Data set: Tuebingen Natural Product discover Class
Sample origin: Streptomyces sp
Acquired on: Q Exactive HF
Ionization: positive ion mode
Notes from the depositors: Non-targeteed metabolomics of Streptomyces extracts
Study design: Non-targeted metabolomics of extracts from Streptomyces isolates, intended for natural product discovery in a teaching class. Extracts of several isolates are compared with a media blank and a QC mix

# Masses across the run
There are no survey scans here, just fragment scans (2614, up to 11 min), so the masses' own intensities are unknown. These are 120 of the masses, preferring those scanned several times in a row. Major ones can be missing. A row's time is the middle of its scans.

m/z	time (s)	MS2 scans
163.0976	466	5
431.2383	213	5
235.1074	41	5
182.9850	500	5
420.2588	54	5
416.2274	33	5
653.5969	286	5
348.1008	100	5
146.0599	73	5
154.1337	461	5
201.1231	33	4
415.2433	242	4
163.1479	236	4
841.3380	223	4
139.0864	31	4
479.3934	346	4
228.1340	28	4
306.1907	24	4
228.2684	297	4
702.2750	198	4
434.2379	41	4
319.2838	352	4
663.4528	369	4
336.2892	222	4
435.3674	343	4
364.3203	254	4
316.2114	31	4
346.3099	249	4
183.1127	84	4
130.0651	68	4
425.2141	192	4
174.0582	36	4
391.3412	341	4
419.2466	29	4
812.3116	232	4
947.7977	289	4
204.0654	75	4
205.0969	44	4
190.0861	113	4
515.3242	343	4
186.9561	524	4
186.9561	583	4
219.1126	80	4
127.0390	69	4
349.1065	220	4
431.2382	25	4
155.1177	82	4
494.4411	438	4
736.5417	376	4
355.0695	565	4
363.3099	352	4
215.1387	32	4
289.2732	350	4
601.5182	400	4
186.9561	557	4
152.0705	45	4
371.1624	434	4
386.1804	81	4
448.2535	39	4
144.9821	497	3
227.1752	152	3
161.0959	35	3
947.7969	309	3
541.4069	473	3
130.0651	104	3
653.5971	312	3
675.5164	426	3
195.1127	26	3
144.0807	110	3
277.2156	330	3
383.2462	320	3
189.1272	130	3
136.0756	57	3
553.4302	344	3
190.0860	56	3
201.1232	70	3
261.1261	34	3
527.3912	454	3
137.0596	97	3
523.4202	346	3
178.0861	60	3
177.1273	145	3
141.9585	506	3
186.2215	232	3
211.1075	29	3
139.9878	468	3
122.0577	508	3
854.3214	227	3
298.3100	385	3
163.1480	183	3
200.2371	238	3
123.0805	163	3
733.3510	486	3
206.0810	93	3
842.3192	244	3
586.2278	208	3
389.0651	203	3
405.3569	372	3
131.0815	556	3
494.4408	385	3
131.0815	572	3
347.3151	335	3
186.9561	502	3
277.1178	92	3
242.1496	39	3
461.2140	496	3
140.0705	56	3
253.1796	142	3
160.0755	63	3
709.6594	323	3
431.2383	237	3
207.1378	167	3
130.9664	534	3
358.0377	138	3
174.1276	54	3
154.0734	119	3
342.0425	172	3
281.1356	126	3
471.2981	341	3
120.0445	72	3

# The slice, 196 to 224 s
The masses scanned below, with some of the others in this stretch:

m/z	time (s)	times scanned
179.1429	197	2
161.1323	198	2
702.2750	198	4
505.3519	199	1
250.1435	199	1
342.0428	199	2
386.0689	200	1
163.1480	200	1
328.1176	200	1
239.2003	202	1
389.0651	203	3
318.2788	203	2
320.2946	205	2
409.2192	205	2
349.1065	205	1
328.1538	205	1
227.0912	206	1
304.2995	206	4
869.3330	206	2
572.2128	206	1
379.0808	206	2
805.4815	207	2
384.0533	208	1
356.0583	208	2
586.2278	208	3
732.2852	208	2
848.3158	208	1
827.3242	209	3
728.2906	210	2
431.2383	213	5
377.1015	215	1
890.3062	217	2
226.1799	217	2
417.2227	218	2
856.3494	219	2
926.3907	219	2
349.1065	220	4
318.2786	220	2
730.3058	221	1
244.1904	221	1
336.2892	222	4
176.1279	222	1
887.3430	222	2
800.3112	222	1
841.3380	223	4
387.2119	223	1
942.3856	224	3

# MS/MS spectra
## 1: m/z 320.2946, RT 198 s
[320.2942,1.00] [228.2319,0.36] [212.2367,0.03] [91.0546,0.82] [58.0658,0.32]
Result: Likely formula C21H38NO ([M]+, ion C21H38NO+). Class: Benzene and substituted derivatives.
Assigned peaks:
  58.0658 C3H8N+
  91.0546 C7H7+
  212.2367 C14H30N+
  228.2319 C14H30NO+ (C7H8 lost)
  320.2942 precursor

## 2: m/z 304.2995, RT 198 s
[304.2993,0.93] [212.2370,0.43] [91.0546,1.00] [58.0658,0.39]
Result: Benzododecinium, CCCCCCCCCCCC[N+](C)(C)Cc1ccccc1 or a close isomer (C21H38N, [M]+). Class: Benzene and substituted derivatives.
Assigned peaks:
  58.0658 C3H8N+
  91.0546 C7H7+
  212.2370 C14H30N+ (C7H8 lost)
  304.2993 precursor

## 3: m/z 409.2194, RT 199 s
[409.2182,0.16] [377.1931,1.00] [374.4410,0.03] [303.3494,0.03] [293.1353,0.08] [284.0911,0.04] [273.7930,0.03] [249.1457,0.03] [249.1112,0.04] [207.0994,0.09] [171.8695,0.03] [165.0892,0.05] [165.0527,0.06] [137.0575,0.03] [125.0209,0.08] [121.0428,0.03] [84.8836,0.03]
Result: Likely formula C20H34O7 ([M+Na]+, ion C20H34NaO7+).
Assigned peaks:
  125.0209 C4H6NaO3+
  165.0527 C7H10NaO3+
  165.0892 C8H14NaO2+
  207.0994 C10H16NaO3+
  293.1353 C14H22NaO5+
  377.1931 C19H30NaO6+ (CH4O lost)
  409.2182 precursor

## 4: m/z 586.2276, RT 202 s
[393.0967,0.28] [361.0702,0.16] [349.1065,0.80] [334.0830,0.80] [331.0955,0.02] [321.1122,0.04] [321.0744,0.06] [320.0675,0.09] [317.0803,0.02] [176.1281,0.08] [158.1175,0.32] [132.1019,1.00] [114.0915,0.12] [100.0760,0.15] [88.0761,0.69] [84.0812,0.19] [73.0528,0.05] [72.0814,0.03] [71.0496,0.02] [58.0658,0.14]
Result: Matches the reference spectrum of Pyrromycin. Formula C30H35NO11, ion [M+H]+, structure Oc1c2c(cc3c1C(OC1CC(N(C)C)C(O)C(C)O1)CC(O)(CC)C3C(=O)OC)C(=O)c1c(O)ccc(O)c1C2=O. Belongs to Anthracyclines.
Assigned peaks:
  58.0658 C3H8N+
  71.0496 C4H7O+
  72.0814 C4H10N+
  84.0812 C5H10N+
  88.0761 C4H10NO+
  100.0760 C5H10NO+
  114.0915 C6H12NO+
  132.1019 C6H14NO2+
  158.1175 C8H16NO2+
  176.1281 C8H18NO3+
  317.0803 C20H13O4+
  321.1122 C20H17O4+
  334.0830 C20H14O5+•
  349.1065 C21H17O5+
  393.0967 C22H17O7+

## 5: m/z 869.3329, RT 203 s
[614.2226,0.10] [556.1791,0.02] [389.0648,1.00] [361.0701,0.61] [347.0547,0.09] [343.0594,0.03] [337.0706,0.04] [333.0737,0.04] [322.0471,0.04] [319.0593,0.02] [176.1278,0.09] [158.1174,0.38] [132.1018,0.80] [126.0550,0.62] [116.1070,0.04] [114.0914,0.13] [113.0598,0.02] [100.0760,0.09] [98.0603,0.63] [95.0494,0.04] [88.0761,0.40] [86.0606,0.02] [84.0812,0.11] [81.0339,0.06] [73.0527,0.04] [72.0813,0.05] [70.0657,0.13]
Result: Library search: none. Formula: undetermined. Fragments with one fitting formula: 158.1174 C8H16NO2+, 132.1018 C6H14NO2+, 126.0550 C6H8NO2+, 114.0914 C6H12NO+, 100.0760 C5H10NO+, 98.0603 C5H8NO+, 88.0761 C4H10NO+, 84.0812 C5H10N+, 81.0339 C5H5O+, 72.0813 C4H10N+.

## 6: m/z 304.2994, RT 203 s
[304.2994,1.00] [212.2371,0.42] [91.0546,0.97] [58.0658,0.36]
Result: Benzododecinium, CCCCCCCCCCCC[N+](C)(C)Cc1ccccc1 or a close isomer (C21H38N, [M]+). Class: Benzene and substituted derivatives.
Assigned peaks:
  58.0658 C3H8N+
  91.0546 C7H7+
  212.2371 C14H30N+ (C7H8 lost)
  304.2994 precursor

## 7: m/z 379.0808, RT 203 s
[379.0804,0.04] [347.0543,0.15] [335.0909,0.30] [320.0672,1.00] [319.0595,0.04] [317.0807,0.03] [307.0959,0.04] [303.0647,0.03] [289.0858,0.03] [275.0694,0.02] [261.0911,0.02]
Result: Composition C21H15O7+; not identified further. May be an in-source fragment.

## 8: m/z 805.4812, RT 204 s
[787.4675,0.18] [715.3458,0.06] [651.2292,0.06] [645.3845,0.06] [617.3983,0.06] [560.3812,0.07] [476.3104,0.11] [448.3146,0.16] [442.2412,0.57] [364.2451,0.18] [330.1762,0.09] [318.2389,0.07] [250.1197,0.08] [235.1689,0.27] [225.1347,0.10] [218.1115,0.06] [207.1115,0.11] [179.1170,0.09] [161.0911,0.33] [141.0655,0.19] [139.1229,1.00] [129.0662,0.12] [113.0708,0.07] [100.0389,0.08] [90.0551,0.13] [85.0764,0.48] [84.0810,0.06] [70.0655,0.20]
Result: Likely formula C39H64N8O10 ([M+H]+, ion C39H65N8O10+).
Assigned peaks:
  70.0655 C4H8N+
  84.0810 C5H10N+
  85.0764 C4H9N2+
  90.0551 C3H8NO2+
  100.0389 C4H6NO2+
  113.0708 C5H9N2O+
  129.0662 C5H9N2O2+
  139.1229 C8H15N2+
  141.0655 C6H9N2O2+
  207.1115 C9H13N5O+•
  225.1347 C10H17N4O2+
  235.1689 C15H23O2+
  250.1197 C12H16N3O3+
  318.2389 C15H32N3O4+
  330.1762 C12H28NO9+
  617.3983 C27H53N8O8+

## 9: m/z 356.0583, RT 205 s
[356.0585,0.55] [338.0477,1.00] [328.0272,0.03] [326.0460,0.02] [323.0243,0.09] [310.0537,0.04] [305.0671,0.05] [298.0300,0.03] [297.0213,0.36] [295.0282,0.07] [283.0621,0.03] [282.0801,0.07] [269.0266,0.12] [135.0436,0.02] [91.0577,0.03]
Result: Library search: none. Ranked ion formulas (unconfirmed): C18H14NO5S+ 0.66. The first would be C18H13NO5S as [M+H]+. Assuming C18H14NO5S+: fragments: 338.0477 C18H12NO4S+, 310.0537 C17H12NO3S+, 297.0213 C16H9O4S+, 269.0266 C15H9O3S+. Mass differences fit H2O to 338.0477.

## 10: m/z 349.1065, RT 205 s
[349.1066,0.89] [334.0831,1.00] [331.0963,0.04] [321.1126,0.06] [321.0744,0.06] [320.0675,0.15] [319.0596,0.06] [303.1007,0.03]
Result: Composition C21H17O5+; not identified further.
Assigned peaks:
  319.0596 C19H11O5+ (C2H6 lost)
  320.0675 C19H12O5+•
  321.1126 C20H17O4+ (CO lost)
  334.0831 C20H14O5+•
  349.1066 precursor

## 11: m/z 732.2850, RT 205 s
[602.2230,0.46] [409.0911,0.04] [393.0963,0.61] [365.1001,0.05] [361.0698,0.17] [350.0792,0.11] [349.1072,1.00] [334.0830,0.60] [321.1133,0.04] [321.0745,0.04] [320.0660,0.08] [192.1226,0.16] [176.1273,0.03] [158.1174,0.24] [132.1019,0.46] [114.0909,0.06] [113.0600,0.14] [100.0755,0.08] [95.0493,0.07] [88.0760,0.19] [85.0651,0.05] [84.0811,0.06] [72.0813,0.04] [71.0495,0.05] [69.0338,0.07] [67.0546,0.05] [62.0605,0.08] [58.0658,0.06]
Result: Likely formula C36H45NO15 ([M+H]+, ion C36H46NO15+). Class: Anthracyclines.
Assigned peaks:
  58.0658 C3H8N+
  62.0605 C2H8NO+
  67.0546 C5H7+
  69.0338 C4H5O+
  71.0495 C4H7O+
  84.0811 C5H10N+
  85.0651 C5H9O+
  88.0760 C4H10NO+
  95.0493 C6H7O+
  100.0755 C5H10NO+
  113.0600 C6H9O2+
  114.0909 C6H12NO+
  132.1019 C6H14NO2+
  158.1174 C8H16NO2+
  192.1226 C8H18NO4+
  334.0830 C20H14O5+•
  349.1072 C21H17O5+
  350.0792 C20H14O6+•
  393.0963 C22H17O7+
  409.0911 C22H17O8+
  602.2230 C30H36NO12+

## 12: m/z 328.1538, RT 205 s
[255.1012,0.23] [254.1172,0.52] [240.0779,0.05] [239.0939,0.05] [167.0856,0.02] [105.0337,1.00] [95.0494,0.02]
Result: Likely formula C19H21NO4 ([M+H]+, ion C19H22NO4+).
Assigned peaks:
  105.0337 C7H5O+
  254.1172 C16H16NO2+ (C3H6O2 lost)
  255.1012 C16H15O3+ (C3H7NO lost)

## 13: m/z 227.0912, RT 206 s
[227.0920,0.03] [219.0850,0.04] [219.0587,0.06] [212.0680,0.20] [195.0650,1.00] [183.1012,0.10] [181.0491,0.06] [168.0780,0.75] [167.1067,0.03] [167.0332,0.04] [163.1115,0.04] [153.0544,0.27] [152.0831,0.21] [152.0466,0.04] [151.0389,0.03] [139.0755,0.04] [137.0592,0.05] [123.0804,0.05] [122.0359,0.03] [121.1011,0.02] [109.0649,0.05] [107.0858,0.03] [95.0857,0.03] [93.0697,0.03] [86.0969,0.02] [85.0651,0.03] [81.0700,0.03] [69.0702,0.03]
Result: Likely Methyl 3,4,5-trimethoxybenzoate, COC(=O)c1cc(OC)c(OC)c(OC)c1 (C11H14O5, [M+H]+). Class: Benzene and substituted derivatives.
Candidates for C11H14O5 [M+H]+, with the chance of each:
  Methyl 3,4,5-trimethoxybenzoate, COC(=O)c1cc(OC)c(OC)c(OC)c1 (71%)
  COC=C1C=C(OC)C(OC)=C1C(=O)OC (5%)
  none of these (24%)
Assigned peaks:
  109.0649 C7H9O+
  123.0804 C8H11O+
  137.0592 C8H9O2+ (C3H6O3 lost)
  139.0755 C8H11O2+ (C3H4O3 lost)
  152.0831 C9H12O2+•
  153.0544 C8H9O3+ (C3H6O2 lost)
  168.0780 C9H12O3+•
  181.0491 C9H9O4+ (C2H6O lost)
  183.1012 C10H15O3+ (CO2 lost)
  195.0650 C10H11O4+ (CH4O lost)
  212.0680 C10H12O5+•
  227.0920 precursor

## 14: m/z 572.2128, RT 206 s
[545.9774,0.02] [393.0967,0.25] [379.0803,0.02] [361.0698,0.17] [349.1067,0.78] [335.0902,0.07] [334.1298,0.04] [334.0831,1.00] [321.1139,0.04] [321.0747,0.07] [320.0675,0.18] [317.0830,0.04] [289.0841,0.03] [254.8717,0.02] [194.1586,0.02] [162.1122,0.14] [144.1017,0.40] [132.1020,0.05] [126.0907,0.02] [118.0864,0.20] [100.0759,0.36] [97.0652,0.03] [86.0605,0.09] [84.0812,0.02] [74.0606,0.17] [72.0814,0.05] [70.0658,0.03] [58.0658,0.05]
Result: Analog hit: Pyrromycin | CCC1(O)CC(OC2CC(N(C)C)C(O)C(C)O2)c2c(cc3c(c2O)C(=O)c2c(O)ccc(O)c2C3=O)C1C(=O)OC | [M+H]+ | delta -14.0157 | -CH2. Ion C29H34NO11+, neutral C29H33NO11. The formula is firmer than the structure.
Assigned peaks:
  58.0658 C3H8N+
  70.0658 C4H8N+
  72.0814 C4H10N+
  74.0606 C3H8NO+
  84.0812 C5H10N+
  86.0605 C4H8NO+
  97.0652 C6H9O+
  100.0759 C5H10NO+
  118.0864 C5H12NO2+
  132.1020 C6H14NO2+
  144.1017 C7H14NO2+
  162.1122 C7H16NO3+
  320.0675 C19H12O5+•
  334.0831 C20H14O5+•
  349.1067 C21H17O5+
  393.0967 C22H17O7+

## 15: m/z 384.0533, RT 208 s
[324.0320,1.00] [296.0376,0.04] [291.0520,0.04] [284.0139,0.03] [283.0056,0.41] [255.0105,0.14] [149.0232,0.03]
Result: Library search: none. Formula: undetermined. Mass differences fit C2H4O2 to 324.0320, C5H7NO3 to 255.0105.

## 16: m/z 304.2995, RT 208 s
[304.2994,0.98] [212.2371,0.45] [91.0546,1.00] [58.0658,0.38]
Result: Benzododecinium, CCCCCCCCCCCC[N+](C)(C)Cc1ccccc1 or a close isomer (C21H38N, [M]+). Class: Benzene and substituted derivatives.
Assigned peaks:
  58.0658 C3H8N+
  91.0546 C7H7+
  212.2371 C14H30N+ (C7H8 lost)
  304.2994 precursor

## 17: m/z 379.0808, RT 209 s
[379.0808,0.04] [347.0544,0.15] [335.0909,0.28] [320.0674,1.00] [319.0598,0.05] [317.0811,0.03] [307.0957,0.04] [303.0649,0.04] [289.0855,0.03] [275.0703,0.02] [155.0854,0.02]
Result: Composition C21H15O7+; not identified further. May be an in-source fragment.
Assigned peaks:
  319.0598 C19H11O5+ (C2H4O2 lost)
  320.0674 C19H12O5+•
  335.0909 C20H15O5+ (CO2 lost)
  347.0544 C20H11O6+ (CH4O lost)
  379.0808 precursor

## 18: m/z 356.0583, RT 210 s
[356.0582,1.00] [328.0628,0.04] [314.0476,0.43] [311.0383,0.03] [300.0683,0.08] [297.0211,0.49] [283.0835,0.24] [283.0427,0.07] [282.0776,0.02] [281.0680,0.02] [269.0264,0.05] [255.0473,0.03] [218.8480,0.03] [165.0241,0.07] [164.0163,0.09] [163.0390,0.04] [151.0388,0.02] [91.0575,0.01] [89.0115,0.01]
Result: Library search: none. Ranked ion formulas (unconfirmed): C18H14NO5S+ 0.77. The first would be C18H13NO5S as [M+H]+. Assuming C18H14NO5S+: fragment formulas: 314.0476 C16H12NO4S+, 311.0383 C17H11O4S+, 300.0683 C16H14NO3S+, 297.0211 C16H9O4S+, 283.0427 C16H11O3S+, 269.0264 C15H9O3S+, 255.0473 C15H11O2S+, 164.0163 C8H6NOS+, 163.0390 C9H7O3+. Mass differences fit C2H2O to 314.0476.

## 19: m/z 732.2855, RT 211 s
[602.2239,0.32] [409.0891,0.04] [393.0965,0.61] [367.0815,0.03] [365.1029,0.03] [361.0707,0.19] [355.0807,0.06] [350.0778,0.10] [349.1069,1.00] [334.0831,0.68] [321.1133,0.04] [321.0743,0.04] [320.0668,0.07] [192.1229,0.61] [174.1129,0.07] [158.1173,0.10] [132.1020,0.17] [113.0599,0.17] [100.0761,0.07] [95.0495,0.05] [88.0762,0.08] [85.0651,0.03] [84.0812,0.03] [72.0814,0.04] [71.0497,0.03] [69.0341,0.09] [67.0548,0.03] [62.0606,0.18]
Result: Likely formula C36H45NO15 ([M+H]+, ion C36H46NO15+). Class: Anthracyclines.
Assigned peaks:
  62.0606 C2H8NO+
  69.0341 C4H5O+
  72.0814 C4H10N+
  88.0762 C4H10NO+
  95.0495 C6H7O+
  100.0761 C5H10NO+
  113.0599 C6H9O2+
  132.1020 C6H14NO2+
  158.1173 C8H16NO2+
  174.1129 C8H16NO3+
  192.1229 C8H18NO4+
  334.0831 C20H14O5+•
  349.1069 C21H17O5+
  355.0807 C19H15O7+
  361.0707 C21H13O6+
  393.0965 C22H17O7+
  602.2239 C30H36NO12+

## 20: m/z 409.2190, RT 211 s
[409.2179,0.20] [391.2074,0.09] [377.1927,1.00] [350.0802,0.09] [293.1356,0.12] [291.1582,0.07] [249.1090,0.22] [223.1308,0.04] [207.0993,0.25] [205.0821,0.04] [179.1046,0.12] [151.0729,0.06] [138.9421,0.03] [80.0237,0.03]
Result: Likely formula C20H34O7 ([M+Na]+, ion C20H34NaO7+).
Assigned peaks:
  151.0729 C7H12NaO2+
  179.1046 C9H16NaO2+
  207.0993 C10H16NaO3+
  293.1356 C14H22NaO5+
  377.1927 C19H30NaO6+ (CH4O lost)
  409.2179 precursor

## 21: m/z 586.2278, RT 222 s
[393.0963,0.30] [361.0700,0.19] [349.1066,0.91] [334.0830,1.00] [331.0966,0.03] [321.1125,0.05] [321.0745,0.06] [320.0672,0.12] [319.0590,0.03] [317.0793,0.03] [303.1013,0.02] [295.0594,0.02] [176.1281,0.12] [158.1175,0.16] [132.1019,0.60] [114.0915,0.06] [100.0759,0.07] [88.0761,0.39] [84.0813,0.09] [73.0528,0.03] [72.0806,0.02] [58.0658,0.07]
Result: [M+H]+, C30H35NO11, CCC1(O)CC(OC2CC(N(C)C)C(O)C(C)O2)c2c(cc3c(c2O)C(=O)c2c(O)ccc(O)c2C3=O)C1C(=O)OC, Pyrromycin [level 2]. (Phenylpropanoids and polyketides / Anthracyclines).
Assigned peaks:
  58.0658 C3H8N+
  72.0806 C4H10N+
  84.0813 C5H10N+
  88.0761 C4H10NO+
  100.0759 C5H10NO+
  114.0915 C6H12NO+
  132.1019 C6H14NO2+
  158.1175 C8H16NO2+
  176.1281 C8H18NO3+
  321.1125 C20H17O4+
  331.0966 C21H15O4+
  334.0830 C20H14O5+•
  349.1066 C21H17O5+
  393.0963 C22H17O7+

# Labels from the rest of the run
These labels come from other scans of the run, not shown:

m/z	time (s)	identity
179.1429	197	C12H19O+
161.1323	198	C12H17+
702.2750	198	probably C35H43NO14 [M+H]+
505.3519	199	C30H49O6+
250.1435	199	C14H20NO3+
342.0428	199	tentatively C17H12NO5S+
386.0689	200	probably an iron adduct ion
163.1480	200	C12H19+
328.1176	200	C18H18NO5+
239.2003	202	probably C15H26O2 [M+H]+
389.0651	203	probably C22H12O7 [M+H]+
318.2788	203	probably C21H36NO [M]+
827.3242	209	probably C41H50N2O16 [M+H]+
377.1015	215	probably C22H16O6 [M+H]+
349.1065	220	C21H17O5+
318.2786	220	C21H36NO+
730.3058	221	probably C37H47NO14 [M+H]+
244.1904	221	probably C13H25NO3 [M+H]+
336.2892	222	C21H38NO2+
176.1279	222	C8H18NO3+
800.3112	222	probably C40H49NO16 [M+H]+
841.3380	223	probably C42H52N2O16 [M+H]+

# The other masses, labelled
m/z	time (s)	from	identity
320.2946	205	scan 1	probably C21H38NO [M]+
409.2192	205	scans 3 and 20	probably C20H34O7 [M+Na]+
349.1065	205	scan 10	C21H17O5+
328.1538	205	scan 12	probably C19H21NO4 [M+H]+
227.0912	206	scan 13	likely Methyl 3,4,5-trimethoxybenzoate, C11H14O5 [M+H]+
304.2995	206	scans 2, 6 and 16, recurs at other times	Benzododecinium or an isomer, C21H38N [M]+, usually a lab contaminant (perhaps background, or a peak's tail)
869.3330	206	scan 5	unknown
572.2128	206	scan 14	probably C29H33NO11 [M+H]+
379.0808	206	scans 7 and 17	probably C21H15O7+
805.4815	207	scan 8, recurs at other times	probably C39H64N8O10 [M+H]+ (perhaps background, or a peak's tail)
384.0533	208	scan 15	unknown
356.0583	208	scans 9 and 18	unknown
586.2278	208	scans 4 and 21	putatively Pyrromycin, C30H35NO11 [M+H]+
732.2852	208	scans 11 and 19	probably C36H45NO15 [M+H]+
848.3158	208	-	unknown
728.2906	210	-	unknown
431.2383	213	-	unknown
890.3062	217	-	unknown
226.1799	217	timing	probably [M+H-H2O]+ of the molecule that gives 244.1904 (C13H25NO3)
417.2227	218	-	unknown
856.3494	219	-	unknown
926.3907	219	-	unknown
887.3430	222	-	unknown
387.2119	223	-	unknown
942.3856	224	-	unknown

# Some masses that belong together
- At 221 s, 2 masses probably come from one molecule, C13H25NO3: 244.1904 [M+H]+ and 226.1799 [M+H-H2O]+.